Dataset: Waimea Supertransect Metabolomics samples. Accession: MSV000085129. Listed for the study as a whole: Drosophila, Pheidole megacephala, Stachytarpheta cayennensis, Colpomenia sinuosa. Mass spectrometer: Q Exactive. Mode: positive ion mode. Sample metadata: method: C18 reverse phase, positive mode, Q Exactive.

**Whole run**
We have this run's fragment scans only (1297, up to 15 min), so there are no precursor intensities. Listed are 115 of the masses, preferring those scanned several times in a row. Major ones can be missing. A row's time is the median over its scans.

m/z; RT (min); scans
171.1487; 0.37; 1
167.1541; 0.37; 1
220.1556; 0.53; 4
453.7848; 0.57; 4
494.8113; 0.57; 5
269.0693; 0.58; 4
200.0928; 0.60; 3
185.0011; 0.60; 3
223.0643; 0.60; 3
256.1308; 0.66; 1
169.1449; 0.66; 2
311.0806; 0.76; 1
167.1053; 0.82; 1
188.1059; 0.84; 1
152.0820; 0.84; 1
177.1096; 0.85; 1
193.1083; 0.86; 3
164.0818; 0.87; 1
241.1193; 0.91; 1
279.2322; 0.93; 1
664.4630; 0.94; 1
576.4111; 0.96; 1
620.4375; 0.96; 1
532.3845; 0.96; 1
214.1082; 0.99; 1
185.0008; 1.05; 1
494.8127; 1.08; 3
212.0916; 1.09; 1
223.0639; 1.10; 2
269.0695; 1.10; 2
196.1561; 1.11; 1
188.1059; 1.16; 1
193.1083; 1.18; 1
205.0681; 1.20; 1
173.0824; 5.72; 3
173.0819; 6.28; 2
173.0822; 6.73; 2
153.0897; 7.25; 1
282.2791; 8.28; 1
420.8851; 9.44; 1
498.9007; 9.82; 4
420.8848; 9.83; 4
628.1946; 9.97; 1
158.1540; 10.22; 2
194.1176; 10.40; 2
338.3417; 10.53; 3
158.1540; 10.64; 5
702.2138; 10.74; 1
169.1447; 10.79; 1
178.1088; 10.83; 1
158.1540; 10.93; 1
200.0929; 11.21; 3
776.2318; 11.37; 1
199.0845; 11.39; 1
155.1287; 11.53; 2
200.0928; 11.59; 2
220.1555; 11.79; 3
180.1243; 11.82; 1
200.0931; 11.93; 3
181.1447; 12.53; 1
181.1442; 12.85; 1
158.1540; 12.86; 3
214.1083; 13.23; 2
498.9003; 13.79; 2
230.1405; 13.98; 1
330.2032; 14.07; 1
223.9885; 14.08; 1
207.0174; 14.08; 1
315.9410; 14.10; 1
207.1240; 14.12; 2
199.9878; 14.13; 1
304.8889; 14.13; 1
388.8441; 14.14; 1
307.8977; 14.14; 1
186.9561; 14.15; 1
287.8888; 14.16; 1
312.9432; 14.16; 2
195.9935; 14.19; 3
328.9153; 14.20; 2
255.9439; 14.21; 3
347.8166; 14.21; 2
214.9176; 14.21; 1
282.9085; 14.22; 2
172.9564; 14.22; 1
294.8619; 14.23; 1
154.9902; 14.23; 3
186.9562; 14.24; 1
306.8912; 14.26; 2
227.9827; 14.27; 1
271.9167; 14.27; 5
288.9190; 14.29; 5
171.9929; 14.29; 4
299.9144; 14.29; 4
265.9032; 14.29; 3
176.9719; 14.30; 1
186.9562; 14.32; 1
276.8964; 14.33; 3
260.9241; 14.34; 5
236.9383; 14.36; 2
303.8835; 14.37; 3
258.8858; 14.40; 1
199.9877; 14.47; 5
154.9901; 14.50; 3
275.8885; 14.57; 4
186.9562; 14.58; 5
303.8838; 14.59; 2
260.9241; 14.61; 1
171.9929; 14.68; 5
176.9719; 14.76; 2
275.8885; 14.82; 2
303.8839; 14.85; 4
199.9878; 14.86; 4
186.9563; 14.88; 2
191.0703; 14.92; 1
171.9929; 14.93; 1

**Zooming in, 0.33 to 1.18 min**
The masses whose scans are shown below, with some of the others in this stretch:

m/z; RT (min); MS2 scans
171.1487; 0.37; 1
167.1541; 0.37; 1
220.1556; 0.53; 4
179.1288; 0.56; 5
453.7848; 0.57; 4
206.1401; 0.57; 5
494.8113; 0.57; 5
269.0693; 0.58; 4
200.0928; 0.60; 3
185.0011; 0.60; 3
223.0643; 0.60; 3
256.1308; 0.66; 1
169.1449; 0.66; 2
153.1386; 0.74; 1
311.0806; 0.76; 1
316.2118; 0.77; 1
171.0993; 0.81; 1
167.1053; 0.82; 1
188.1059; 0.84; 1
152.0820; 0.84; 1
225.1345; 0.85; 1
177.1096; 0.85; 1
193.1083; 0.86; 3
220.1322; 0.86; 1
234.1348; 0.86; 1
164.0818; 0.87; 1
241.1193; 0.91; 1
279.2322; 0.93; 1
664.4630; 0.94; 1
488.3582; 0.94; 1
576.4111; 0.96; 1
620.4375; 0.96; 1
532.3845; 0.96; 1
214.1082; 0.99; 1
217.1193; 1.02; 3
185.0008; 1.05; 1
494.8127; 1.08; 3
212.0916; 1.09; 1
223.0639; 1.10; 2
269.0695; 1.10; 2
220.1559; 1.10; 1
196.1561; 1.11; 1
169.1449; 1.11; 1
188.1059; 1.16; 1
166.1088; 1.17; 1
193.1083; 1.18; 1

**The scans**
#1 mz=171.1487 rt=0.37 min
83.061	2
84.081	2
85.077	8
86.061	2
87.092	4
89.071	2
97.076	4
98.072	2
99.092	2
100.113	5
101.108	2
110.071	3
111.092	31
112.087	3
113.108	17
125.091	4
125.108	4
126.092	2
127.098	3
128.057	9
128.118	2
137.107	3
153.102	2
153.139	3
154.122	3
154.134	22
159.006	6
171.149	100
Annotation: Ion C9H19N2O+, likely [M+H]+ of C9H18N2O; structure open. This scan alone may not settle the call.
Peak formulas, by exact mass:
- m/z 83.061 C4H7N2+ (loss of C5H12O)
- m/z 84.081 C5H10N+ (loss of C4H9NO)
- m/z 85.077 C4H9N2+ (loss of C5H10O)
- m/z 86.061 C4H8NO+ (loss of C5H11N)
- m/z 87.092 C4H11N2+ (loss of C5H8O)
- m/z 89.071 C3H9N2O+ (loss of C6H10)
- m/z 97.076 C5H9N2+ (loss of C4H10O)
- m/z 99.092 C5H11N2+ (loss of C4H8O)
- m/z 100.113 C6H14N+ (loss of C3H5NO)
- m/z 101.108 C5H13N2+ (loss of C4H6O)
- m/z 111.092 C6H11N2+ (loss of C3H8O)
- m/z 113.108 C6H13N2+ (loss of C3H6O)
- m/z 125.108 C7H13N2+ (loss of C2H6O)
- m/z 137.107 C8H13N2+
- m/z 153.139 C9H17N2+ (loss of H2O)
- m/z 154.122 C9H16NO+ (loss of NH3)
- m/z 171.149 C9H19N2O+ precursor

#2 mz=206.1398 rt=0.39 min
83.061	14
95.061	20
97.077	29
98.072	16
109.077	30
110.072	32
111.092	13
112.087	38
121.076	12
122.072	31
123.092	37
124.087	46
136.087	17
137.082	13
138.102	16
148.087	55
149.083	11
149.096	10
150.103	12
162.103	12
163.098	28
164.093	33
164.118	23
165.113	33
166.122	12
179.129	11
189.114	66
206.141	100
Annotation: The ion is C10H16N5+. This scan alone may not settle the call.
Peak formulas, by exact mass:
- m/z 83.061 C4H7N2+
- m/z 95.061 C5H7N2+
- m/z 97.077 C5H9N2+
- m/z 98.072 C4H8N3+
- m/z 109.077 C6H9N2+ (loss of C4H7N3)
- m/z 110.072 C5H8N3+ (loss of C5H8N2)
- m/z 111.092 C6H11N2+ (loss of C4H5N3)
- m/z 112.087 C5H10N3+ (loss of C5H6N2)
- m/z 121.076 C7H9N2+ (loss of C3H7N3)
- m/z 122.072 C6H8N3+ (loss of C4H8N2)
- m/z 123.092 C7H11N2+ (loss of C3H5N3)
- m/z 124.087 C6H10N3+ (loss of C4H6N2)
- m/z 136.087 C7H10N3+ (loss of C3H6N2)
- m/z 137.082 C6H9N4+ (loss of C4H7N)
- m/z 138.102 C7H12N3+ (loss of C3H4N2)
- m/z 148.087 C8H10N3+ (loss of C2H6N2)
- m/z 149.083 C7H9N4+ (loss of C3H7N)
- m/z 150.103 C8H12N3+ (loss of C2H4N2)
- m/z 162.103 C9H12N3+ (loss of CH4N2)
- m/z 163.098 C8H11N4+ (loss of C2H5N)
- m/z 164.093 C7H10N5+ (loss of C3H6)
- m/z 164.118 C9H14N3+ (loss of CH2N2)
- m/z 165.113 C8H13N4+ (loss of C2H3N)
- m/z 179.129 C9H15N4+ (loss of HCN)
- m/z 189.114 C10H13N4+ (loss of NH3)
- m/z 206.141 C10H16N5+ precursor

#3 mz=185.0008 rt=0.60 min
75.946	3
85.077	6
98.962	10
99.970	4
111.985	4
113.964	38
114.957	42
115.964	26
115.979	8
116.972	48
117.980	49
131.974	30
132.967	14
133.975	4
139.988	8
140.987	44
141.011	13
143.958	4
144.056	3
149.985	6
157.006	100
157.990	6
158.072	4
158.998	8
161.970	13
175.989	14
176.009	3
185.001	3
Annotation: Likely inorganic or metal-containing ion.

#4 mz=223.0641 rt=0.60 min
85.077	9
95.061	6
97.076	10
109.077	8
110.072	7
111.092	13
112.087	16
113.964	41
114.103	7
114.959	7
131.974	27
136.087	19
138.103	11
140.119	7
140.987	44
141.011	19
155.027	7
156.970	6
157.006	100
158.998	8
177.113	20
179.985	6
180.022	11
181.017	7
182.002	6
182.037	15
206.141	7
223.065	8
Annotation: Probably not a sample metabolite as such: iron adduct ion, FeC8H18NONa+.

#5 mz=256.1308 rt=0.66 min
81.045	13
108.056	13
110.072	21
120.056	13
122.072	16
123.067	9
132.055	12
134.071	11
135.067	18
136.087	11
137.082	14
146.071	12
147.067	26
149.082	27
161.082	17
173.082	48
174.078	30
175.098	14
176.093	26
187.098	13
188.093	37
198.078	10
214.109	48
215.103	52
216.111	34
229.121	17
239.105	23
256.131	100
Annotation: Tentative composition C11H18N3O4+. This scan alone may not settle the call.
Peak formulas, by exact mass:
- m/z 81.045 C4H5N2+
- m/z 108.056 C5H6N3+
- m/z 110.072 C5H8N3+
- m/z 120.056 C6H6N3+
- m/z 122.072 C6H8N3+
- m/z 123.067 C4H11O4+
- m/z 132.055 C7H6N3+
- m/z 135.067 C5H11O4+
- m/z 136.087 C7H10N3+
- m/z 137.082 C5H13O4+
- m/z 146.071 C8H8N3+
- m/z 147.067 C6H11O4+
- m/z 149.082 C6H13O4+
- m/z 161.082 C7H13O4+ (loss of C4H5N3)
- m/z 173.082 C8H13O4+ (loss of C3H5N3)
- m/z 174.078 C7H12NO4+ (loss of C4H6N2)
- m/z 175.098 C8H15O4+ (loss of C3H3N3)
- m/z 176.093 C7H14NO4+ (loss of C4H4N2)
- m/z 187.098 C9H15O4+ (loss of C2H3N3)
- m/z 188.093 C8H14NO4+ (loss of C3H4N2)
- m/z 198.078 C9H12NO4+ (loss of C2H6N2)
- m/z 214.109 C10H16NO4+ (loss of CH2N2)
- m/z 215.103 C9H15N2O4+ (loss of C2H3N)
- m/z 229.121 C10H17N2O4+ (loss of HCN)
- m/z 239.105 C11H15N2O4+ (loss of NH3)
- m/z 256.131 C11H18N3O4+ precursor

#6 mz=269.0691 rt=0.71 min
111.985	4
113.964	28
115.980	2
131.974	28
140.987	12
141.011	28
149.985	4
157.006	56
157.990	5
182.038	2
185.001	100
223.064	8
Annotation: Probably not a sample metabolite as such: calcium adduct ion, CaC9H18O5Na+.

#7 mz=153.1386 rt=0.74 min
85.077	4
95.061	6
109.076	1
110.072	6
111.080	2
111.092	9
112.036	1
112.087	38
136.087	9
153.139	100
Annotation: Losses from the precursor: C3H6 to 111.092, C5H8 to 85.077. Low-mass fragments fit 95.061 C5H7N2+, 85.077 C4H9N2+. No confident formula. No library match.

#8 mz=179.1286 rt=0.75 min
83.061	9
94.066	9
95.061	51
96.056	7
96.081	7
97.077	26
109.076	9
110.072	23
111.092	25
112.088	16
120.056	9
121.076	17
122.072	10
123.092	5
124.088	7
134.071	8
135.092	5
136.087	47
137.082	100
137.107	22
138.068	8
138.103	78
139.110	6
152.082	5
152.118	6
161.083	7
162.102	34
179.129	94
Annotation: Tentative composition C9H15N4+. This scan alone may not settle the call.
Peak formulas, by exact mass:
- m/z 83.061 C4H7N2+ (loss of C5H8N2)
- m/z 94.066 C6H8N+ (loss of C3H7N3)
- m/z 95.061 C5H7N2+ (loss of C4H8N2)
- m/z 96.056 C4H6N3+ (loss of C5H9N)
- m/z 96.081 C6H10N+ (loss of C3H5N3)
- m/z 97.077 C5H9N2+ (loss of C4H6N2)
- m/z 109.076 C6H9N2+ (loss of C3H6N2)
- m/z 110.072 C5H8N3+ (loss of C4H7N)
- m/z 111.092 C6H11N2+ (loss of C3H4N2)
- m/z 112.088 C5H10N3+ (loss of C4H5N)
- m/z 120.056 C6H6N3+ (loss of C3H9N)
- m/z 121.076 C7H9N2+ (loss of C2H6N2)
- m/z 122.072 C6H8N3+ (loss of C3H7N)
- m/z 123.092 C7H11N2+ (loss of C2H4N2)
- m/z 124.088 C6H10N3+ (loss of C3H5N)
- m/z 135.092 C8H11N2+ (loss of CH4N2)
- m/z 136.087 C7H10N3+ (loss of C2H5N)
- m/z 137.082 C6H9N4+ (loss of C3H6)
- m/z 137.107 C8H13N2+ (loss of CH2N2)
- m/z 138.103 C7H12N3+ (loss of C2H3N)
- m/z 152.118 C8H14N3+ (loss of HCN)
- m/z 162.102 C9H12N3+ (loss of NH3)
- m/z 179.129 C9H15N4+ precursor

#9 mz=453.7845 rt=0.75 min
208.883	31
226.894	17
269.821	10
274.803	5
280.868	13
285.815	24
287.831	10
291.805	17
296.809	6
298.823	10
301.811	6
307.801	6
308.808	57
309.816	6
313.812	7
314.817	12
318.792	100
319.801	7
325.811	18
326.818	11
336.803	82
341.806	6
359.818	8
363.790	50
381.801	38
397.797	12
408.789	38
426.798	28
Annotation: Likely inorganic or metal-containing ion.

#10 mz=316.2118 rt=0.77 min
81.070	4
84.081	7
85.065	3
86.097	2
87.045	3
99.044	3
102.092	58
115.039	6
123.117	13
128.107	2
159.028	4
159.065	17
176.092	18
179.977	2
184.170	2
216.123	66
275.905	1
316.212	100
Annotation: Tentatively COC(=O)CCC(=O)OCCN1C(C)(C)CC(O)CC1(C)C (C16H29NO5, [M+H]+).
Peak formulas, by exact mass:
- m/z 81.070 C6H9+
- m/z 84.081 C5H10N+
- m/z 85.065 C5H9O+
- m/z 99.044 C5H7O2+
- m/z 102.092 C5H12NO+
- m/z 115.039 C5H7O3+
- m/z 123.117 C9H15+
- m/z 159.065 C7H11O4+
- m/z 176.092 C7H14NO4+
- m/z 216.123 C10H18NO4+
- m/z 316.212 C16H30NO5+ precursor
Candidates for C16H29NO5 [M+H]+, with the chance of each:
- COC(=O)CCC(=O)OCCN1C(C)(C)CC(O)CC1(C)C: 0.63
- C=C(CC(=O)OC)OOCCN1C(C)(C)CC(O)CC1(C)C: 0.06
- COC(=O)CCC(=O)OCCN1C(C)(C)CCC(O)C1(C)C: 0.03
- something else: 0.28

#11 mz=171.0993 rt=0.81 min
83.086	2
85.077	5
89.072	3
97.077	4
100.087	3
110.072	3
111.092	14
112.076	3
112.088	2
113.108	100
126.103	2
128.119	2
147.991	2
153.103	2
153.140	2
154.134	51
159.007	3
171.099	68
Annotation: Low-mass fragments fit 113.108 C6H13N2+. No confident formula. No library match.

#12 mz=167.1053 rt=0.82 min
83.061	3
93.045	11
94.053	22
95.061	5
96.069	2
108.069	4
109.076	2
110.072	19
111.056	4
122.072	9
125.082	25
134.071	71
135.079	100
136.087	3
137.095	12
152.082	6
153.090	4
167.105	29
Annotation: Losses from the precursor: CH2O to 137.095, CH4O to 135.079. Low-mass fragments fit 95.061 C5H7N2+. No confident formula. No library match.

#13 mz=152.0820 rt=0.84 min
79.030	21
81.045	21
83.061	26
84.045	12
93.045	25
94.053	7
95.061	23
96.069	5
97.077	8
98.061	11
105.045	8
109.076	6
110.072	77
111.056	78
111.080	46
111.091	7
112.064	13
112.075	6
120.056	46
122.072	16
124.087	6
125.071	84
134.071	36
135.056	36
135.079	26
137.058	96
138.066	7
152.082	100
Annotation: The ion is C7H10N3O+.
Peak formulas, by exact mass:
- m/z 79.030 C4H3N2+ (loss of C3H7NO)
- m/z 81.045 C4H5N2+ (loss of C3H5NO)
- m/z 83.061 C4H7N2+ (loss of C3H3NO)
- m/z 84.045 C4H6NO+ (loss of C3H4N2)
- m/z 93.045 C5H5N2+ (loss of C2H5NO)
- m/z 95.061 C5H7N2+ (loss of C2H3NO)
- m/z 97.077 C5H9N2+ (loss of C2HNO)
- m/z 98.061 C5H8NO+ (loss of C2H2N2)
- m/z 105.045 C6H5N2+ (loss of CH5NO)
- m/z 109.076 C6H9N2+ (loss of HNCO)
- m/z 110.072 C5H8N3+ (loss of C2H2O)
- m/z 111.056 C5H7N2O+ (loss of C2H3N)
- m/z 112.075 C6H10NO+ (loss of CN2)
- m/z 120.056 C6H6N3+ (loss of CH4O)
- m/z 122.072 C6H8N3+ (loss of CH2O)
- m/z 124.087 C6H10N3+ (loss of CO)
- m/z 125.071 C6H9N2O+ (loss of HCN)
- m/z 135.056 C7H7N2O+ (loss of NH3)
- m/z 138.066 C6H8N3O+ (loss of CH2)
- m/z 152.082 C7H10N3O+ precursor

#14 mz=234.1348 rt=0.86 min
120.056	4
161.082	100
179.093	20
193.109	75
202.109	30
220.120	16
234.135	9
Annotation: Losses from the precursor: CH4O to 202.109. Ranked ion formulas (unconfirmed): C10H20NO5+, score 0.83. The first would be C10H19NO5 as [M+H]+. Assuming C10H20NO5+: peaks explained: 220.120 C9H18NO5+, 202.109 C9H16NO4+, 193.109 C8H17O5+, 179.093 C7H15O5+, 161.082 C7H13O4+. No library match.

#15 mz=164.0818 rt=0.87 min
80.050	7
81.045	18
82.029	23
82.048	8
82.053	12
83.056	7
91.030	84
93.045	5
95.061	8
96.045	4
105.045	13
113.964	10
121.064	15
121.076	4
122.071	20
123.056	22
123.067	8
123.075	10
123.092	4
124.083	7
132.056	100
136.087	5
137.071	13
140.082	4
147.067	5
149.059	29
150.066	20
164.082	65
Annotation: Tentative composition C8H10N3O+. The call may need more than this one scan.
Peak formulas, by exact mass:
- m/z 80.050 C5H6N+ (loss of C3H4N2O)
- m/z 81.045 C4H5N2+ (loss of C4H5NO)
- m/z 82.029 C4H4NO+ (loss of C4H6N2)
- m/z 91.030 C5H3N2+ (loss of C3H7NO)
- m/z 93.045 C5H5N2+ (loss of C3H5NO)
- m/z 95.061 C5H7N2+ (loss of C3H3NO)
- m/z 96.045 C5H6NO+ (loss of C3H4N2)
- m/z 105.045 C6H5N2+ (loss of C2H5NO)
- m/z 122.071 C6H8N3+ (loss of C2H2O)
- m/z 123.056 C6H7N2O+ (loss of C2H3N)
- m/z 132.056 C7H6N3+ (loss of CH4O)
- m/z 136.087 C7H10N3+ (loss of CO)
- m/z 137.071 C7H9N2O+ (loss of HCN)
- m/z 150.066 C7H8N3O+ (loss of CH2)
- m/z 164.082 C8H10N3O+ precursor

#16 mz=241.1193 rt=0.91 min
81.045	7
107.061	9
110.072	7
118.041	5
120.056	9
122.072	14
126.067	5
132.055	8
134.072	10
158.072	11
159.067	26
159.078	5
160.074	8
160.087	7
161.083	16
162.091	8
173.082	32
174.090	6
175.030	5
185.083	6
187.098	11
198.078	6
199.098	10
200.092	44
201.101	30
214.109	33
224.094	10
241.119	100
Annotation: Losses from the precursor: NH3 to 224.094, HCN to 214.109. Ranked ion formulas (unconfirmed): C11H17N2O4+, score 0.85; C12H13N6+, score 0.13. The first would be C11H16N2O4 as [M+H]+. Assuming C11H17N2O4+: fragment formulas: 224.094 C11H14NO4+, 214.109 C10H16NO4+, 200.092 C9H14NO4+, 199.098 C10H15O4+, 198.078 C9H12NO4+, 187.098 C9H15O4+, 185.083 C9H13O4+, 173.082 C8H13O4+, 162.091 C10H12NO+, 161.083 C7H13O4+, 159.067 C7H11O4+, 107.061 C6H7N2+, 81.045 C4H5N2+. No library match.

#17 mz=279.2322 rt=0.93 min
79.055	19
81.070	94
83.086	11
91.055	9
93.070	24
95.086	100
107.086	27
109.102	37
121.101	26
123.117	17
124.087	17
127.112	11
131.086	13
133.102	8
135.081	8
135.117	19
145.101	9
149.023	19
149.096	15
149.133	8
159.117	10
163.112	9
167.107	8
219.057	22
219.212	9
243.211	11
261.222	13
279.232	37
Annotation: Likely the lipid FA 18:3 (C18H30O2, [M+H]+).
Peak formulas, by exact mass:
- m/z 79.055 C6H7+
- m/z 81.070 C6H9+
- m/z 83.086 C6H11+
- m/z 91.055 C7H7+
- m/z 93.070 C7H9+
- m/z 95.086 C7H11+
- m/z 107.086 C8H11+
- m/z 109.102 C8H13+
- m/z 121.101 C9H13+
- m/z 123.117 C9H15+
- m/z 127.112 C8H15O+
- m/z 131.086 C10H11+
- m/z 133.102 C10H13+
- m/z 135.081 C9H11O+
- m/z 135.117 C10H15+
- m/z 145.101 C11H13+
- m/z 149.096 C10H13O+
- m/z 149.133 C11H17+
- m/z 163.112 C11H15O+
- m/z 167.107 C10H15O2+
- m/z 219.212 C16H27+ (loss of C2H4O2)
- m/z 243.211 C18H27+ (loss of 2 H2O)
- m/z 261.222 C18H29O+ (loss of H2O)
- m/z 279.232 C18H31O2+ precursor

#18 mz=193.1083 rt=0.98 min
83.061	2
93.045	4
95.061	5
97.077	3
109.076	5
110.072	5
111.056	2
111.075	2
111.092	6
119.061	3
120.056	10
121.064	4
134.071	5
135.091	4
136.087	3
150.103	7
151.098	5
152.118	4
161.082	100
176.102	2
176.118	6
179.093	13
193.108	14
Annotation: The ion is C9H13N4O+.
Peak formulas, by exact mass:
- m/z 93.045 C5H5N2+
- m/z 95.061 C5H7N2+ (loss of C4H6N2O)
- m/z 109.076 C6H9N2+ (loss of C3H4N2O)
- m/z 110.072 C5H8N3+ (loss of C4H5NO)
- m/z 111.092 C6H11N2+ (loss of C3H2N2O)
- m/z 120.056 C6H6N3+ (loss of C3H7NO)
- m/z 150.103 C8H12N3+ (loss of HNCO)
- m/z 151.098 C7H11N4+ (loss of C2H2O)
- m/z 161.082 C8H9N4+ (loss of CH4O)
- m/z 179.093 C8H11N4O+ (loss of CH2)
- m/z 193.108 C9H13N4O+ precursor

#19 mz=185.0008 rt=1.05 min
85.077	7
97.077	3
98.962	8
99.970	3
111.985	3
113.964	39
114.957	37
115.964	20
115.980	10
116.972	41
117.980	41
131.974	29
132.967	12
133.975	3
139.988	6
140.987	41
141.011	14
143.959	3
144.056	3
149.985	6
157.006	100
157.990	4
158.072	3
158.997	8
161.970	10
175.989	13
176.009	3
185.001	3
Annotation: Likely inorganic or metal-containing ion.

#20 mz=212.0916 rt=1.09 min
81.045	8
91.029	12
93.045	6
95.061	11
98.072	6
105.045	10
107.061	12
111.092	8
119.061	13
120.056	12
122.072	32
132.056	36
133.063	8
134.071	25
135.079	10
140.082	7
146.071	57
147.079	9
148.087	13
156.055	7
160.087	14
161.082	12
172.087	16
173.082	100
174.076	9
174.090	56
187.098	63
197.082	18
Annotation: The ion is C9H11N5Na+. This ion alone may not settle the call.
Peak formulas, by exact mass:
- m/z 81.045 C4H5N2+
- m/z 91.029 C5H3N2+
- m/z 93.045 C5H5N2+
- m/z 95.061 C5H7N2+
- m/z 98.072 C4H8N3+
- m/z 105.045 C6H5N2+
- m/z 107.061 C6H7N2+
- m/z 119.061 C7H7N2+ (loss of C2H4N3Na)
- m/z 120.056 C6H6N3+ (loss of C3H5N2Na)
- m/z 122.072 C6H8N3+ (loss of C3H3N2Na)
- m/z 132.056 C7H6N3+ (loss of C2H5N2Na)
- m/z 146.071 C8H8N3+ (loss of CH3N2Na)
- m/z 148.087 C8H10N3+ (loss of CHN2Na)
- m/z 160.087 C9H10N3+ (loss of HN2Na)
- m/z 161.082 C8H9N4+ (loss of CH2NNa)
- m/z 172.087 C8H11N3Na+ (loss of CN2)
- m/z 173.082 C9H9N4+ (loss of H2NNa)
- m/z 174.076 C6H9N5Na+ (loss of C3H2)

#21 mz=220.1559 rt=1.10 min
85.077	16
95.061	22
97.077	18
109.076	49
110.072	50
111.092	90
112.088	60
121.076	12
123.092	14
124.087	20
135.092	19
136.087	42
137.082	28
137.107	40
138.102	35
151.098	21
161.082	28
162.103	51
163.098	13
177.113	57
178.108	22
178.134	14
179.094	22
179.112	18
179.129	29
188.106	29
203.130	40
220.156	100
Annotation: Losses from the precursor: NH3 to 203.130, C3H6 to 178.108, C3H9N to 161.082. Ranked ion formulas (unconfirmed): C11H18N5+, score 0.75. Assuming C11H18N5+: peaks explained: 203.130 C11H15N4+, 179.129 C9H15N4+, 178.134 C10H16N3+, 178.108 C8H12N5+, 163.098 C8H11N4+, 162.103 C9H12N3+, 161.082 C8H9N4+, 151.098 C7H11N4+, 138.102 C7H12N3+, 137.107 C8H13N2+, 137.082 C6H9N4+, 136.087 C7H10N3+, 135.092 C8H11N2+, 124.087 C6H10N3+, 123.092 C7H11N2+, 121.076 C7H9N2+, 112.088 C5H10N3+, 111.092 C6H11N2+, 110.072 C5H8N3+, 109.076 C6H9N2+, 97.077 C5H9N2+, 95.061 C5H7N2+, 85.077 C4H9N2+. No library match.

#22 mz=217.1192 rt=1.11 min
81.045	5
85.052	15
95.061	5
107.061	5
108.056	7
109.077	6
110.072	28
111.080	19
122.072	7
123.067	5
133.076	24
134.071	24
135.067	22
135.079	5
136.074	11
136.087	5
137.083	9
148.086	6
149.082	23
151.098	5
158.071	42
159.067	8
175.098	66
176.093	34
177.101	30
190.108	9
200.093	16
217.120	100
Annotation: Tentative composition C10H13N6+.
Peak formulas, by exact mass:
- m/z 81.045 C4H5N2+
- m/z 95.061 C5H7N2+
- m/z 107.061 C6H7N2+
- m/z 108.056 C5H6N3+
- m/z 109.077 C6H9N2+
- m/z 110.072 C5H8N3+
- m/z 122.072 C6H8N3+ (loss of C4H5N3)
- m/z 123.067 C5H7N4+ (loss of C5H6N2)
- m/z 133.076 C8H9N2+ (loss of C2H4N4)
- m/z 135.067 C6H7N4+ (loss of C4H6N2)
- m/z 136.087 C7H10N3+ (loss of C3H3N3)
- m/z 137.083 C6H9N4+ (loss of C4H4N2)
- m/z 148.086 C8H10N3+ (loss of C2H3N3)
- m/z 149.082 C7H9N4+ (loss of C3H4N2)
- m/z 151.098 C7H11N4+ (loss of C3H2N2)
- m/z 158.071 C9H8N3+ (loss of CH5N3)
- m/z 159.067 C8H7N4+ (loss of C2H6N2)
- m/z 175.098 C9H11N4+ (loss of CH2N2)
- m/z 176.093 C8H10N5+ (loss of C2H3N)
- m/z 200.093 C10H10N5+ (loss of NH3)
- m/z 217.120 C10H13N6+ precursor

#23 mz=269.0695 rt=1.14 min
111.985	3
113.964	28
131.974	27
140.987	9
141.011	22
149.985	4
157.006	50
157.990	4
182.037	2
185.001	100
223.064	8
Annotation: Probably not a sample metabolite as such: calcium adduct ion, CaC9H18O5Na+.

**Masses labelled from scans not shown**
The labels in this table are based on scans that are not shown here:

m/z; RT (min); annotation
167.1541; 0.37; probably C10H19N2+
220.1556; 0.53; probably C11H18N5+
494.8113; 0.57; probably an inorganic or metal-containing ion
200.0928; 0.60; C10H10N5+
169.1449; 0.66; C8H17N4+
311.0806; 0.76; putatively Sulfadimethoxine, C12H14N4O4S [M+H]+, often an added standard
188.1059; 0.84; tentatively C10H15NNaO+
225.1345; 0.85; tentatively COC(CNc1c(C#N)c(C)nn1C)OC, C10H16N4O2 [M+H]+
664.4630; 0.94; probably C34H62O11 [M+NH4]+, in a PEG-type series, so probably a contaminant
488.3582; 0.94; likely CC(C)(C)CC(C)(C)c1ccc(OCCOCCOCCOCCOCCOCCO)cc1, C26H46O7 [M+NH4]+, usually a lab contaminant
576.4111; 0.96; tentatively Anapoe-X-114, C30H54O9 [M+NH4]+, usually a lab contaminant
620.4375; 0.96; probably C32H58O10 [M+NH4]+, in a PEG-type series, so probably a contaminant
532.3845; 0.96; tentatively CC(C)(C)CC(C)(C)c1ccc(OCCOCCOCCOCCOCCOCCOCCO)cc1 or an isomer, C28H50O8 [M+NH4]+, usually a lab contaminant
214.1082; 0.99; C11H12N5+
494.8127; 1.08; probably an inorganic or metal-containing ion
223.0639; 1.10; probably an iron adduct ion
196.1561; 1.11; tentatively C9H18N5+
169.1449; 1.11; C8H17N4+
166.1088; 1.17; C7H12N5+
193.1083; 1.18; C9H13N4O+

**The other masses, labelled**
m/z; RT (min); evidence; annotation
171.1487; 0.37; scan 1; probably C9H18N2O [M+H]+
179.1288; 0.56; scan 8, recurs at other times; tentatively C9H15N4+ (perhaps background, or a peak's tail)
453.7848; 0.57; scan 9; probably an inorganic or metal-containing ion
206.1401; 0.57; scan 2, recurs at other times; probably C10H16N5+ (perhaps background, or a peak's tail)
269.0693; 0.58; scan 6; probably a calcium adduct ion
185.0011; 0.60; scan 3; probably an inorganic or metal-containing ion
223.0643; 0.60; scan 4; probably an iron adduct ion
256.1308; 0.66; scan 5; tentatively C11H18N3O4+
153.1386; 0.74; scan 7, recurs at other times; unknown (perhaps background, or a peak's tail)
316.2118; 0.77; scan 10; tentatively COC(=O)CCC(=O)OCCN1C(C)(C)CC(O)CC1(C)C, C16H29NO5 [M+H]+, usually a lab contaminant
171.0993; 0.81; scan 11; unknown
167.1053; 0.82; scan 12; unknown
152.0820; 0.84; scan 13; C7H10N3O+
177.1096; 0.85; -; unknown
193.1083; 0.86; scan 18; C9H13N4O+
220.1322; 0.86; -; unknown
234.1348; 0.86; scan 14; unknown
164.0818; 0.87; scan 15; tentatively C8H10N3O+
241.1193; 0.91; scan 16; unknown
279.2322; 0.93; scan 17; likely FA 18:3, C18H30O2 [M+H]+
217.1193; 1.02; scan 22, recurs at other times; tentatively C10H13N6+ (perhaps background, or a peak's tail)
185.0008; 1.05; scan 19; probably an inorganic or metal-containing ion
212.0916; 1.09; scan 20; probably C9H11N5Na+
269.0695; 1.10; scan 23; probably a calcium adduct ion
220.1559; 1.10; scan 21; unknown
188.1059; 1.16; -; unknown